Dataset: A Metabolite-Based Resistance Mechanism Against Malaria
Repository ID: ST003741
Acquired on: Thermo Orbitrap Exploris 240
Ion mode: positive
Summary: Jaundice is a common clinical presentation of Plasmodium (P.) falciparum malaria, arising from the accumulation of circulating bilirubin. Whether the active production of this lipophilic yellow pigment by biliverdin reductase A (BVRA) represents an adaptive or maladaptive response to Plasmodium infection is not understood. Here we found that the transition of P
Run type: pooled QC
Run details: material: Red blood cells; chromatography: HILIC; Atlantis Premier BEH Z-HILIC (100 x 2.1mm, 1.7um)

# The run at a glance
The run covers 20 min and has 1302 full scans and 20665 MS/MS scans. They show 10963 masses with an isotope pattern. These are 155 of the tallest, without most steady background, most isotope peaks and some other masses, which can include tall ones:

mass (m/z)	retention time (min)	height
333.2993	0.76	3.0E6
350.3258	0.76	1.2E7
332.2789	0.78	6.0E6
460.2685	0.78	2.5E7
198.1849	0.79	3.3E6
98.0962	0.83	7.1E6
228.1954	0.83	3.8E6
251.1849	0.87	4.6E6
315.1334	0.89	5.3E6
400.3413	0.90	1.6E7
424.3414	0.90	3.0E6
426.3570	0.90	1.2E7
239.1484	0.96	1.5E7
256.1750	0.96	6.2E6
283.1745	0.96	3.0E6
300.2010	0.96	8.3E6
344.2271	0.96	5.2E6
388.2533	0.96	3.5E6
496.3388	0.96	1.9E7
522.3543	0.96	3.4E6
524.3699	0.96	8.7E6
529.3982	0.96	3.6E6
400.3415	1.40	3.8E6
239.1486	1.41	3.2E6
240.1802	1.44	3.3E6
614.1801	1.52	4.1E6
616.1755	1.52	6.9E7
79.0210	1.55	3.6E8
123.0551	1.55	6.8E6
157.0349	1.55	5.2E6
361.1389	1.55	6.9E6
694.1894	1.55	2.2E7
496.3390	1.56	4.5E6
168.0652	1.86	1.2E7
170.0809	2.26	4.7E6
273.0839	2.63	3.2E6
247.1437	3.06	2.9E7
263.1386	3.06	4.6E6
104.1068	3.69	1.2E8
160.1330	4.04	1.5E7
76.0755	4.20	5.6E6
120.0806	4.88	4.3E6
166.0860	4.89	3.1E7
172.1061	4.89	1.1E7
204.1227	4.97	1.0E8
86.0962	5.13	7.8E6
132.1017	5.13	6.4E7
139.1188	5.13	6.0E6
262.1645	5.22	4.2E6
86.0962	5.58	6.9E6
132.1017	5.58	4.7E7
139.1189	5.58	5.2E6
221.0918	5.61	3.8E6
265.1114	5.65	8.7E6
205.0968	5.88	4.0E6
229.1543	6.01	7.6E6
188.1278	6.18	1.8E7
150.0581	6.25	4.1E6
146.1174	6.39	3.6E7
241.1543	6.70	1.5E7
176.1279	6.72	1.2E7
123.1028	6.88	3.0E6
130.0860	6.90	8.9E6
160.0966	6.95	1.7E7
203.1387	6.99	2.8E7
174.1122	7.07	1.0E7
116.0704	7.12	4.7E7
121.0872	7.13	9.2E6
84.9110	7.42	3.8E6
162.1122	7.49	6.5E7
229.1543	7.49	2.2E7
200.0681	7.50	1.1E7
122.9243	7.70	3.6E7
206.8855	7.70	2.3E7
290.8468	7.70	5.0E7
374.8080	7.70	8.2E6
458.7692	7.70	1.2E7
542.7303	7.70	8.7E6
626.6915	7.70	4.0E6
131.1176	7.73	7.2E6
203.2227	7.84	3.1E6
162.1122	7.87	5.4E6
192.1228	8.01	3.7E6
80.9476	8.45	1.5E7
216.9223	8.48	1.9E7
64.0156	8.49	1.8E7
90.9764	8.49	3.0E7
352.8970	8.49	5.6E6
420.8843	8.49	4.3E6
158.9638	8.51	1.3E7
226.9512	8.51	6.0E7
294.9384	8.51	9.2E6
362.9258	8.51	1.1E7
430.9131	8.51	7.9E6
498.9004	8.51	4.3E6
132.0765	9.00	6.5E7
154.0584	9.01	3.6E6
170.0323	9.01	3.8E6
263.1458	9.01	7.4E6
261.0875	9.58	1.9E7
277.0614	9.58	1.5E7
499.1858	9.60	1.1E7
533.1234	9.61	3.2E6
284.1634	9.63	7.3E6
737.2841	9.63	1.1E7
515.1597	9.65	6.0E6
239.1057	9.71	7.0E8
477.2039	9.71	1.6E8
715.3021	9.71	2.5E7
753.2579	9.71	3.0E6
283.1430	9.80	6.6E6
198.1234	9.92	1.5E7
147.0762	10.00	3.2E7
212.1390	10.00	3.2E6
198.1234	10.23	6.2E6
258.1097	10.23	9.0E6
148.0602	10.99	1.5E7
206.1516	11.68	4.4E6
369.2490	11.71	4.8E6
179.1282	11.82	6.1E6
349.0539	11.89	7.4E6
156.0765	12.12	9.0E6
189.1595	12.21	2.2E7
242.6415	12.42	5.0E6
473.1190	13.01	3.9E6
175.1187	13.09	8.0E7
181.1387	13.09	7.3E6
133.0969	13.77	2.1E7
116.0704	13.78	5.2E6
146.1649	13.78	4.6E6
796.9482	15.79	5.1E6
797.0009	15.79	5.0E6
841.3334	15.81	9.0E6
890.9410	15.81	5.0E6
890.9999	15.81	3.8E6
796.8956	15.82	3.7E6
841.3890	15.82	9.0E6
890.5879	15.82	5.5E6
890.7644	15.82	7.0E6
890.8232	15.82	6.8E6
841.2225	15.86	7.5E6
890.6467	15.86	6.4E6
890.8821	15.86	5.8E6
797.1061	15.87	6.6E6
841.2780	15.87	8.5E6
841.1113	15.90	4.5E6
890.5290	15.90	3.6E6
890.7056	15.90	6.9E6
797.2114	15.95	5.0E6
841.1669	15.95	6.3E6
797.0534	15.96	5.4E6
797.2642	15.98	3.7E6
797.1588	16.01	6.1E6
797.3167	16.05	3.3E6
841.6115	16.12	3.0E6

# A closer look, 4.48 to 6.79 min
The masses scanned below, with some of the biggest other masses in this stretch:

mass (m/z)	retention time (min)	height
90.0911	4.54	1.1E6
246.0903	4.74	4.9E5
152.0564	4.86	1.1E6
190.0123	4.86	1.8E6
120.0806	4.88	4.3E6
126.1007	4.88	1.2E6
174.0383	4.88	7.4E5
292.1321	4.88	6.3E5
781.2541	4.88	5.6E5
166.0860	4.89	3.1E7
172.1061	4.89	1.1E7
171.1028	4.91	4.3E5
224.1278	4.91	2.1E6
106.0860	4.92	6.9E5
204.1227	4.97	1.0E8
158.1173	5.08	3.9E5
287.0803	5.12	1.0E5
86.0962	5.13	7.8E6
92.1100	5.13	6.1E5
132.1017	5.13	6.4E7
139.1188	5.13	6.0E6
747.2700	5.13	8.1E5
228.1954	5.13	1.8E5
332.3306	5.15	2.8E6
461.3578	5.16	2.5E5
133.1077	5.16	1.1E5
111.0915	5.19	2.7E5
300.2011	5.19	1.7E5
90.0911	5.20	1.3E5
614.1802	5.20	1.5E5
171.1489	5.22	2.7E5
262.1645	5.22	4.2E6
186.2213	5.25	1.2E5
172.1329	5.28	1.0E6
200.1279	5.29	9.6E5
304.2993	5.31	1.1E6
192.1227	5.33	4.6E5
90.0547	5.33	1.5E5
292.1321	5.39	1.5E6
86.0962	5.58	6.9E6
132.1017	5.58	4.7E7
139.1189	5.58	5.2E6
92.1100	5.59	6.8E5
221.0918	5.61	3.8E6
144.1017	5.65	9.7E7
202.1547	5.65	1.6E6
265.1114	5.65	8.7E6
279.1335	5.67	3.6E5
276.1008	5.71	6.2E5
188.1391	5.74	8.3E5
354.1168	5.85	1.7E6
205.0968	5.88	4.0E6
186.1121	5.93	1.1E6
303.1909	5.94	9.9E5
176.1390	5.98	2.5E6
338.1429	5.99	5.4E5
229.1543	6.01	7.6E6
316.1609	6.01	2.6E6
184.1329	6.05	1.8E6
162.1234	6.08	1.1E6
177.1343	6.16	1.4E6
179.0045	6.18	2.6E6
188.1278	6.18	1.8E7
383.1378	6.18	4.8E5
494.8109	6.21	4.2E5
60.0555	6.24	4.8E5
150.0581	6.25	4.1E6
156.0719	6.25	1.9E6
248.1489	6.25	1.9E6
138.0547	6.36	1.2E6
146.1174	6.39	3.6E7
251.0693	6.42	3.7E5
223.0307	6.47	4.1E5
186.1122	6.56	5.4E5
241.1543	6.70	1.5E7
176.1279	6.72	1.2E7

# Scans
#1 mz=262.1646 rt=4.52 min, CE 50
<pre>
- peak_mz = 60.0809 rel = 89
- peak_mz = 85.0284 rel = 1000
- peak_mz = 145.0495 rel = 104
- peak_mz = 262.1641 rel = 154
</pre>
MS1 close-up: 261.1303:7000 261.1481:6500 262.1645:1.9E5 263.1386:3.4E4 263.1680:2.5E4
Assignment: The ion is C12H24NO5+.

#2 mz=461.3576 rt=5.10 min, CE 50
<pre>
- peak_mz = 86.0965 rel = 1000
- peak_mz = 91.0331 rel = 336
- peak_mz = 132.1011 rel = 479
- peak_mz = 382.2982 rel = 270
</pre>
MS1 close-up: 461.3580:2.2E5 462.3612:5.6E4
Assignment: Assigned ions: 132.1011 C6H14NO2+, 86.0965 C5H12N+. The ion is C24H49N2O6+. Likely class: Carboxylic acids and derivatives.

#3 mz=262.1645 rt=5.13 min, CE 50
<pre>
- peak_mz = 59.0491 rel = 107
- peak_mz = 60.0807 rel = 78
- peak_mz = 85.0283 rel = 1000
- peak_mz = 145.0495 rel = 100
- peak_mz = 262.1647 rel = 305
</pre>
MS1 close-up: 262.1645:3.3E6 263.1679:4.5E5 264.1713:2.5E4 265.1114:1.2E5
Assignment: Peaks explained: 145.0495 C6H9O4+, 85.0283 C4H5O2+, 60.0807 C3H10N+, 59.0491 C3H7O+. Level 3: CAR 5:0;O | C12H23NO5 | [M+H]+.

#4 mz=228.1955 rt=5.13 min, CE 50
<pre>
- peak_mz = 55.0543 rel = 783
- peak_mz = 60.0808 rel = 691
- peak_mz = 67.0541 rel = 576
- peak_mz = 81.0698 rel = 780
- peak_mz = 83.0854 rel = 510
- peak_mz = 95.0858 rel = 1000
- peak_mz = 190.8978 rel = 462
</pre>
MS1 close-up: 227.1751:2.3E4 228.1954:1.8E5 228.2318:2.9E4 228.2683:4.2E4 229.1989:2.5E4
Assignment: Assigned ions: 95.0858 C7H11+, 83.0854 C6H11+, 81.0698 C6H9+, 67.0541 C5H7+, 60.0808 C3H10N+, 55.0543 C4H7+. The ion is C13H26NO2+.

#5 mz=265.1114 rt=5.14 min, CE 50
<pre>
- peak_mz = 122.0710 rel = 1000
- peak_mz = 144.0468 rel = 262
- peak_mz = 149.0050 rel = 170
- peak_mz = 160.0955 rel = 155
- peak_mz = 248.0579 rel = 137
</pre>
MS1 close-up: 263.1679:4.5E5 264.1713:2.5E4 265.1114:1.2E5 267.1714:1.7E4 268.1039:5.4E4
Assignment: Tentative composition C12H17N4OS+.

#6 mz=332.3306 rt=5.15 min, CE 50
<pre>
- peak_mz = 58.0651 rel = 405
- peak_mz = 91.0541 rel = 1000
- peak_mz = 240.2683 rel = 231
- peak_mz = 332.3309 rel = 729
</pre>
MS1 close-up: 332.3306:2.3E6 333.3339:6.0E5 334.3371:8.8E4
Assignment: Benzyl-dimethyl-tetradecylammonium, CCCCCCCCCCCCCC[N+](C)(C)Cc1ccccc1 or a close isomer (C23H42N, [M]+). Likely class: Benzene and substituted derivatives.

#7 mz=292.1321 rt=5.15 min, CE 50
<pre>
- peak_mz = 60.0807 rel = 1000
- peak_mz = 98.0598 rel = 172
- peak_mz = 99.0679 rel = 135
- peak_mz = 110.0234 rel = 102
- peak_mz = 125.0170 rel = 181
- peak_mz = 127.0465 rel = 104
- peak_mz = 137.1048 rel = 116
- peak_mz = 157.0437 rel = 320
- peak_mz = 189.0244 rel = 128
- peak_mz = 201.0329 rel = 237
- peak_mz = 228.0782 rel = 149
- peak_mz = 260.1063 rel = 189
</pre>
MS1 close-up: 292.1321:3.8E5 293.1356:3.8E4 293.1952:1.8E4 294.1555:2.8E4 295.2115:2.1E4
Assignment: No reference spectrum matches. No formula scored well. Losses from the precursor: CH4O to 260.1063. Small ions: 110.0234 C5H4NO2+, 98.0598 C5H8NO+, 60.0807 C3H10N+.

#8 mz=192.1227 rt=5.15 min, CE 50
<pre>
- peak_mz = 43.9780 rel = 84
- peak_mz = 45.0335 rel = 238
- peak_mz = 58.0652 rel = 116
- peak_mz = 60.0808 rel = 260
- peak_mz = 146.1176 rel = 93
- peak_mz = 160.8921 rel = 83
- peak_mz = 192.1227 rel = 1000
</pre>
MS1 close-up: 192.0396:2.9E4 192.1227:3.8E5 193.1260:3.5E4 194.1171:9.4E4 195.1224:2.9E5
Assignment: The ion is C8H18NO4+.

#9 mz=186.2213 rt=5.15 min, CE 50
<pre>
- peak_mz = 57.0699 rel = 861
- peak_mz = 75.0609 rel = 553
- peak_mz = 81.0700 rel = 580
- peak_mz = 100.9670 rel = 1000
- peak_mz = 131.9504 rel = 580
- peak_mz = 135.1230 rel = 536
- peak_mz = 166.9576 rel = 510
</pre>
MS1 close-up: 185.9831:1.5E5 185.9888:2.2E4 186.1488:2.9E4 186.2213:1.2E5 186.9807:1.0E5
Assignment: Tentative composition C12H28N+. Much of the strong signal is not assigned to this ion. The spectrum may be mixed.

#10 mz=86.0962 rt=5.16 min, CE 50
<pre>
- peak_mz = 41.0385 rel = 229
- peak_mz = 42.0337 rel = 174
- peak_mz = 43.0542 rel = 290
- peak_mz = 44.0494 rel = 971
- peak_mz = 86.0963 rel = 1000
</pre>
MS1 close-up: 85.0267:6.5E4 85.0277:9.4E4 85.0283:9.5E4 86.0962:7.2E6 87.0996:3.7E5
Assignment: The ion is C5H12N+. Possibly formed in the source.

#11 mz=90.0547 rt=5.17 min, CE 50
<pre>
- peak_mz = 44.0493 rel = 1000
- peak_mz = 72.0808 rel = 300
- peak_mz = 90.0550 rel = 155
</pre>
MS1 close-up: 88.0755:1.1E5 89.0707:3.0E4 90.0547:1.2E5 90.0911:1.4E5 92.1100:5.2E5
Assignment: [M+H]+ of C3H7NO2; best candidate, uncertain: Alanine, CC(N)C(=O)O. The spectrum may be mixed.
Candidates for C3H7NO2 [M+H]+, with the chance of each: Alanine, CC(N)C(=O)O: 51% | Sarcosine, CNCC(=O)O: 13% | other: 36%

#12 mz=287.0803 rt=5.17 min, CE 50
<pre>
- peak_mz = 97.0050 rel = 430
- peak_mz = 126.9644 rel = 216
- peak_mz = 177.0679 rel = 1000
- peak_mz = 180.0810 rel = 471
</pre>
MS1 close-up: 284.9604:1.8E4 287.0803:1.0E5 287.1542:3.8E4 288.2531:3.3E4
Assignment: Peaks explained: 177.0679 C7H14O3P+, 97.0050 CH6O3P+. [M+H]+ of C9H20O6P2; best candidate, uncertain: CCC1(COP(C)(=O)OC)COP(C)(=O)OC1.
Candidates for C9H20O6P2 [M+H]+, with the chance of each: CCC1(COP(C)(=O)OC)COP(C)(=O)OC1: 53% | other: 47%

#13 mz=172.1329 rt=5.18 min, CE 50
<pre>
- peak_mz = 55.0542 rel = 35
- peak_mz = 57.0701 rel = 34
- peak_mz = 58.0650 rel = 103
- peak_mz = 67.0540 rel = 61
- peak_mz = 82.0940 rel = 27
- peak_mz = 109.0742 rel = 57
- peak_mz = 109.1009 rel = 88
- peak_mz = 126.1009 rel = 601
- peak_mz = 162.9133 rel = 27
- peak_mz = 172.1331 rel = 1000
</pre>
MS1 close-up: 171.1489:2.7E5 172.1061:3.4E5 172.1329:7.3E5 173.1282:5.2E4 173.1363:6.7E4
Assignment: Assigned product ions: 109.1009 C8H13+, 67.0540 C5H7+, 58.0650 C3H8N+, 55.0542 C4H7+. The ion is C9H18NO2+.

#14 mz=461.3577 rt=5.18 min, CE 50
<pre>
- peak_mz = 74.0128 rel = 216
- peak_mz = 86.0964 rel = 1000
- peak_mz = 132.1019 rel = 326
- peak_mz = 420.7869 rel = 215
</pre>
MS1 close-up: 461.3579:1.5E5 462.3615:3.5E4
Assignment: Tentative composition C24H49N2O6+. Likely class: Carboxylic acids and derivatives.

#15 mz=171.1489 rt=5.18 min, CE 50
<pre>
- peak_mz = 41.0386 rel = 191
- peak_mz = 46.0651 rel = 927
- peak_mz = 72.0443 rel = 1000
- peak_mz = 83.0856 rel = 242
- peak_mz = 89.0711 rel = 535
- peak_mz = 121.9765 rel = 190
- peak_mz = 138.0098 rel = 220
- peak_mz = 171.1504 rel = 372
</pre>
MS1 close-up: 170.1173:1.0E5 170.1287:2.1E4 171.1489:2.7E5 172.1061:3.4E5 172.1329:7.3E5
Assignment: Assigned ions: 89.0711 C3H9N2O+, 83.0856 C6H11+, 72.0443 C3H6NO+, 46.0651 C2H8N+. [M+H]+ of C9H18N2O, probably 3-Cyclohexyl-1,1-dimethylurea, CN(C)C(=O)NC1CCCCC1.
Candidates for C9H18N2O [M+H]+, with the chance of each: 3-Cyclohexyl-1,1-dimethylurea, CN(C)C(=O)NC1CCCCC1: 89% | other: 11%

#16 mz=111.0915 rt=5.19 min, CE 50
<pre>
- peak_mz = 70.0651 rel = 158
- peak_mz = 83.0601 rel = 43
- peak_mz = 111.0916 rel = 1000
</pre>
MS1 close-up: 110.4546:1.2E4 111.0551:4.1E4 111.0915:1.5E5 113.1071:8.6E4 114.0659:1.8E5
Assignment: Assigned product ions: 83.0601 C4H7N2+, 70.0651 C4H8N+. The ion is C6H11N2+.

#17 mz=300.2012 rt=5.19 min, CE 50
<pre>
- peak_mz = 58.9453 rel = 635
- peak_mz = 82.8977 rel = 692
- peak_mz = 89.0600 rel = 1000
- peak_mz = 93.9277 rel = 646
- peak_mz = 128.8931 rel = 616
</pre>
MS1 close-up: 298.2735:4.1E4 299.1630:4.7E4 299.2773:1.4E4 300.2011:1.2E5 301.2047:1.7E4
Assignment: Tentative composition C12H30NO7+. Another ion of the same compound would help confirm this. Much of the strong signal is not assigned to this ion.

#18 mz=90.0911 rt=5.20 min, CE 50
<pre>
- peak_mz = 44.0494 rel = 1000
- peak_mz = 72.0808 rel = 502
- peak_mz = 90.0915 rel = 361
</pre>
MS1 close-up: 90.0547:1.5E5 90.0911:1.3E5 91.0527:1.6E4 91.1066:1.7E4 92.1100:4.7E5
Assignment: Assigned ions: 72.0808 C4H10N+, 44.0494 C2H6N+. Likely formula C4H11NO ([M+H]+, ion C4H12NO+).
Candidates for C4H11NO [M+H]+, with the chance of each: 2-(ethylamino)ethanol, CCNCCO: 27% | Dimethylethanolamine, CN(C)CCO: 25% | 3-(methylamino)propan-1-ol, CNCCCO: 5% | other: 43%

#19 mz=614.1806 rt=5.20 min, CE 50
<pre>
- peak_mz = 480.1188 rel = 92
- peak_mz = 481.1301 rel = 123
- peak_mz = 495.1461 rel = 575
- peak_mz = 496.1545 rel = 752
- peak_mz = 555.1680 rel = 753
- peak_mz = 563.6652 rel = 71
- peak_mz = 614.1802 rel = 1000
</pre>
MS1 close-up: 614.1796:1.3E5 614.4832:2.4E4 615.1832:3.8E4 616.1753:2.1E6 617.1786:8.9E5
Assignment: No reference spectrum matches. Candidate ion formulas, none certain: C37H28NO8+ 0.26.

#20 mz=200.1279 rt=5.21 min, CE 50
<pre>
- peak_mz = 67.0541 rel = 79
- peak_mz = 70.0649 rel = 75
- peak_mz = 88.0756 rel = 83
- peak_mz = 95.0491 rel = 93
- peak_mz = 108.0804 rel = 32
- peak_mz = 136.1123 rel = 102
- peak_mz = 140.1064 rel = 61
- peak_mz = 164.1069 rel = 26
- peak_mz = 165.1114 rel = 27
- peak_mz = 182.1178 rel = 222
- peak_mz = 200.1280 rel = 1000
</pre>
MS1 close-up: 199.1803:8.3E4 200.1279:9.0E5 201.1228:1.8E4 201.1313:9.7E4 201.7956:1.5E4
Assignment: Likely formula C10H17NO3 ([M+H]+, ion C10H18NO3+).

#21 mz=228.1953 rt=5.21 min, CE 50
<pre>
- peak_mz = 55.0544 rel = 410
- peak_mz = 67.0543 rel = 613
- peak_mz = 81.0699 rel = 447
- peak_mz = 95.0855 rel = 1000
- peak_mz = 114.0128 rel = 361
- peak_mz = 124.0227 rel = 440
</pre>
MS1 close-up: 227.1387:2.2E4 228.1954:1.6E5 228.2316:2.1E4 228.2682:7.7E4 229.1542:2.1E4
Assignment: Assigned product ions: 95.0855 C7H11+, 67.0543 C5H7+. The ion is C13H26NO2+.

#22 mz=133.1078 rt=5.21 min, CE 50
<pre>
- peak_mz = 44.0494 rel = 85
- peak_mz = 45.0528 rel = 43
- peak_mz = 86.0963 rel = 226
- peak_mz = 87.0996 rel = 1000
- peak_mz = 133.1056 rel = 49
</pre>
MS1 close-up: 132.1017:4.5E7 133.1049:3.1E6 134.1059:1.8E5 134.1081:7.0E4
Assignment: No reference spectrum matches. No formula scored well. Small ions: 86.0963 C5H12N+, 44.0494 C2H6N+. Possible markers: 86.0963 (leucine or isoleucine immonium).

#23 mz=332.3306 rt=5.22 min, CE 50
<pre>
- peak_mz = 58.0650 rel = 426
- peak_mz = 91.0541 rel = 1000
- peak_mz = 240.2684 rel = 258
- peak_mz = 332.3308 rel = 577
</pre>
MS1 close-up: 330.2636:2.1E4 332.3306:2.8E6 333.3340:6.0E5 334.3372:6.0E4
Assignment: Fragments: 240.2684 C16H34N+, 91.0541 C7H7+, 58.0650 C3H8N+. Benzyl-dimethyl-tetradecylammonium, CCCCCCCCCCCCCC[N+](C)(C)Cc1ccccc1 or a close isomer (C23H42N, [M]+).

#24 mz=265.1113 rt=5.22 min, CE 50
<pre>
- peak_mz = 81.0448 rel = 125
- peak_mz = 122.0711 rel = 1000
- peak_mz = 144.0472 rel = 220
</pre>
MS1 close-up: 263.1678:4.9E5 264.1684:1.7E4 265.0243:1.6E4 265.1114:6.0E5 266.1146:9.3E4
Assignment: The ion is C12H17N4OS+. Likely class: Diazines.

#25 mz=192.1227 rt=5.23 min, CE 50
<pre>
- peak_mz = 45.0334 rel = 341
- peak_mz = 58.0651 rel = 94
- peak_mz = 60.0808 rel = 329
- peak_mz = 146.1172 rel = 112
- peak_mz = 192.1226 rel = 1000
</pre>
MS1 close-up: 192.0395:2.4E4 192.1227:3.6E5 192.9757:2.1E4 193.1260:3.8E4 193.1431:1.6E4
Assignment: The ion is C8H18NO4+.

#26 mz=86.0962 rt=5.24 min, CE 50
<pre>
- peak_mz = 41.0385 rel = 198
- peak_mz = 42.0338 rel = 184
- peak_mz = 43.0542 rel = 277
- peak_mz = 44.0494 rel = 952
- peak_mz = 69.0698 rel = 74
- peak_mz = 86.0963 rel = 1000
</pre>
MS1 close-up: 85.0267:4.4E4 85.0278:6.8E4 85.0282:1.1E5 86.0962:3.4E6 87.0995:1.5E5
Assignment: Assigned ions: 44.0494 C2H6N+, 43.0542 C3H7+, 41.0385 C3H5+. The ion is C5H12N+. Possibly formed in the source.

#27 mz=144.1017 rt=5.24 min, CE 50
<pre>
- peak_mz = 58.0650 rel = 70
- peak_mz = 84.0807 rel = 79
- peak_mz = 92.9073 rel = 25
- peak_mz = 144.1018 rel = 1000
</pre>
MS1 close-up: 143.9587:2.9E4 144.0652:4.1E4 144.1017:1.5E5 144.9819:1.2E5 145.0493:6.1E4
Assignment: The ion is C7H14NO2+.

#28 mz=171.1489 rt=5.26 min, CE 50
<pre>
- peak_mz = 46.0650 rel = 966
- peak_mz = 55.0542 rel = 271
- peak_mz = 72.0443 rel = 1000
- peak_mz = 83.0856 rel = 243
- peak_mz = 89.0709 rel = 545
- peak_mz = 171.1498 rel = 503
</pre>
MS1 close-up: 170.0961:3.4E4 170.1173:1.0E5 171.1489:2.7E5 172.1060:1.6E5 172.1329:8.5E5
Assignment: Best structure, with high confidence: 3-Cyclohexyl-1,1-dimethylurea, CN(C)C(=O)NC1CCCCC1 (C9H18N2O, [M+H]+).
Candidates for C9H18N2O [M+H]+, with the chance of each: 3-Cyclohexyl-1,1-dimethylurea, CN(C)C(=O)NC1CCCCC1: 92% | other: 8%

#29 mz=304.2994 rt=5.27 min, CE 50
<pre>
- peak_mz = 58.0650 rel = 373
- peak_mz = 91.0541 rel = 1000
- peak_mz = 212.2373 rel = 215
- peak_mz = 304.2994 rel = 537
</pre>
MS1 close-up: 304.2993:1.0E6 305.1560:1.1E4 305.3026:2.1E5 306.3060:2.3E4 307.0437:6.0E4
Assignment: The ion is C21H38N+.

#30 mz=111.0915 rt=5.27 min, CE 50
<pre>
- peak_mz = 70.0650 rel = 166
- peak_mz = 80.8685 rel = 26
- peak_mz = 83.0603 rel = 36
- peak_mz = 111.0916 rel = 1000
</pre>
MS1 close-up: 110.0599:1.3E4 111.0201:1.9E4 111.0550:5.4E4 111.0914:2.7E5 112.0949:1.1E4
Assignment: The ion is C6H11N2+.

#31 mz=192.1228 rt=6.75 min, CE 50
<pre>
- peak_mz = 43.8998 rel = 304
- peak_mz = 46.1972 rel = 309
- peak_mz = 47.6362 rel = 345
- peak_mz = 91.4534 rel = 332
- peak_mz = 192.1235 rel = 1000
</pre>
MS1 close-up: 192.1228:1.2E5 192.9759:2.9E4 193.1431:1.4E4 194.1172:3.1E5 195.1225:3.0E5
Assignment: The ion is C8H18NO4+. A better scan would help confirm this. Much of the strong signal is not assigned to this ion.

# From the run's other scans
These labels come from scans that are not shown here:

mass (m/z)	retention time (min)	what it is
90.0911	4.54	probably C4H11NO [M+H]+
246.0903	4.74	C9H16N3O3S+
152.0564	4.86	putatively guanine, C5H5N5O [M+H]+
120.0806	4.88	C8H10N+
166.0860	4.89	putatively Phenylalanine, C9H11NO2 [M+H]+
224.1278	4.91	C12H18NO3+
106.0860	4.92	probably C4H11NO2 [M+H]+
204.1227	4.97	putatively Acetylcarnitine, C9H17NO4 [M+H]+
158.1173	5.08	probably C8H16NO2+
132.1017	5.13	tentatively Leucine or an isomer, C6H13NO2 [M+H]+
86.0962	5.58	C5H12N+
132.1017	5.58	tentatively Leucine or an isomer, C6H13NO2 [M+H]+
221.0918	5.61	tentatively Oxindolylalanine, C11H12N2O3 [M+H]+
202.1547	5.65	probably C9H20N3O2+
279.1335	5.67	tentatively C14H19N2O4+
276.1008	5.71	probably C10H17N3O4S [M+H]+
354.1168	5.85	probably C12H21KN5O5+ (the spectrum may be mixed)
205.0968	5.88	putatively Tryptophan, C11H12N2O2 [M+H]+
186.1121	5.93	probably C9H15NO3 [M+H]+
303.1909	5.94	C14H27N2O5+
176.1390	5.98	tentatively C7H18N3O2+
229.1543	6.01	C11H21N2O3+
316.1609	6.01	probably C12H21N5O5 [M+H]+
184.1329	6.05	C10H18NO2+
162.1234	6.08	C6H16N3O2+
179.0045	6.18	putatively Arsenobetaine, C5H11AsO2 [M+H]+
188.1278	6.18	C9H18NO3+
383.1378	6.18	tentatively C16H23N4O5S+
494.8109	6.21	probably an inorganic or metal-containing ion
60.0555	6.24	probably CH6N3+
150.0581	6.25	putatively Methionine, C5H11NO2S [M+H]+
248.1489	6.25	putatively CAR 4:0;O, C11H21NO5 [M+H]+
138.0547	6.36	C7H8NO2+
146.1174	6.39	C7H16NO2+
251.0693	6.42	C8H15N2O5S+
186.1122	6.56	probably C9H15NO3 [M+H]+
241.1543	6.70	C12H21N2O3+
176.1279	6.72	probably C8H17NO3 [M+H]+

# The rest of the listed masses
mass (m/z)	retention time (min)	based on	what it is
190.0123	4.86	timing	probably [M+K]+ of the molecule that gives 152.0564 (putatively guanine)
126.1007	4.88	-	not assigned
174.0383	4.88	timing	probably [M+Na]+ of the molecule that gives 152.0564 (putatively guanine)
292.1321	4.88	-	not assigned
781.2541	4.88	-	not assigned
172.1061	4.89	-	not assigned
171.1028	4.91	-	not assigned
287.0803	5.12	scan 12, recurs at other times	tentatively CCC1(COP(C)(=O)OC)COP(C)(=O)OC1, C9H20O6P2 [M+H]+, usually a lab contaminant (perhaps background, or a peak's tail)
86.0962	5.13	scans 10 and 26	C5H12N+
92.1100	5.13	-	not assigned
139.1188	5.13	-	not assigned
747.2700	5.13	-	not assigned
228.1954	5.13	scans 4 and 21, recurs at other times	C13H26NO2+ (perhaps background, or a peak's tail)
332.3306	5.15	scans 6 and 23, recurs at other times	Benzyl-dimethyl-tetradecylammonium or an isomer, C23H42N [M]+, usually a lab contaminant (perhaps background, or a peak's tail)
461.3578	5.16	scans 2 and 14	C24H49N2O6+
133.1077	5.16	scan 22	not assigned
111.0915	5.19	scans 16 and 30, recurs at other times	C6H11N2+ (perhaps background, or a peak's tail)
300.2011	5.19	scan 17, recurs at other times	tentatively C12H30NO7+ (the spectrum may be mixed) (perhaps background, or a peak's tail)
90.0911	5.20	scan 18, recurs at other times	probably C4H11NO [M+H]+ (perhaps background, or a peak's tail)
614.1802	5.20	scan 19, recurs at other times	not assigned (perhaps background, or a peak's tail)
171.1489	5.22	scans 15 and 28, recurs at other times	likely 3-Cyclohexyl-1,1-dimethylurea, C9H18N2O [M+H]+ (perhaps background, or a peak's tail)
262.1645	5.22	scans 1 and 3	CAR 5:0;O, C12H23NO5 [M+H]+
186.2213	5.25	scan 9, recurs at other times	tentatively C12H28N+ (the spectrum may be mixed) (perhaps background, or a peak's tail)
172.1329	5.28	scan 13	probably C9H18NO2+
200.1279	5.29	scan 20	probably C10H17NO3 [M+H]+
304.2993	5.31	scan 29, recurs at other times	C21H38N+ (perhaps background, or a peak's tail)
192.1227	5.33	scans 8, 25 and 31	C8H18NO4+
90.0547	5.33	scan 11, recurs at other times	tentatively Alanine, C3H7NO2 [M+H]+ (the spectrum may be mixed) (perhaps background, or a peak's tail)
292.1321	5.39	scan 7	not assigned
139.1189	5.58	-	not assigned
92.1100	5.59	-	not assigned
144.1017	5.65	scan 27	C7H14NO2+
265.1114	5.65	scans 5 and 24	tentatively C12H17N4OS+
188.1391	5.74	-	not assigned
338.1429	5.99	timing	probably [M+Na]+ of the molecule that gives 316.1609 (C12H21N5O5)
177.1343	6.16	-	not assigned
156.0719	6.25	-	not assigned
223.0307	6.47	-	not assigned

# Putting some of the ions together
- At 4.86 min, 3 masses probably come from one molecule, putatively guanine (C5H5N5O): 152.0564 [M+H]+, 174.0383 [M+Na]+ and 190.0123 [M+K]+.
- At 6.01 min, 2 masses probably come from one molecule, C12H21N5O5: 316.1609 [M+H]+ and 338.1429 [M+Na]+.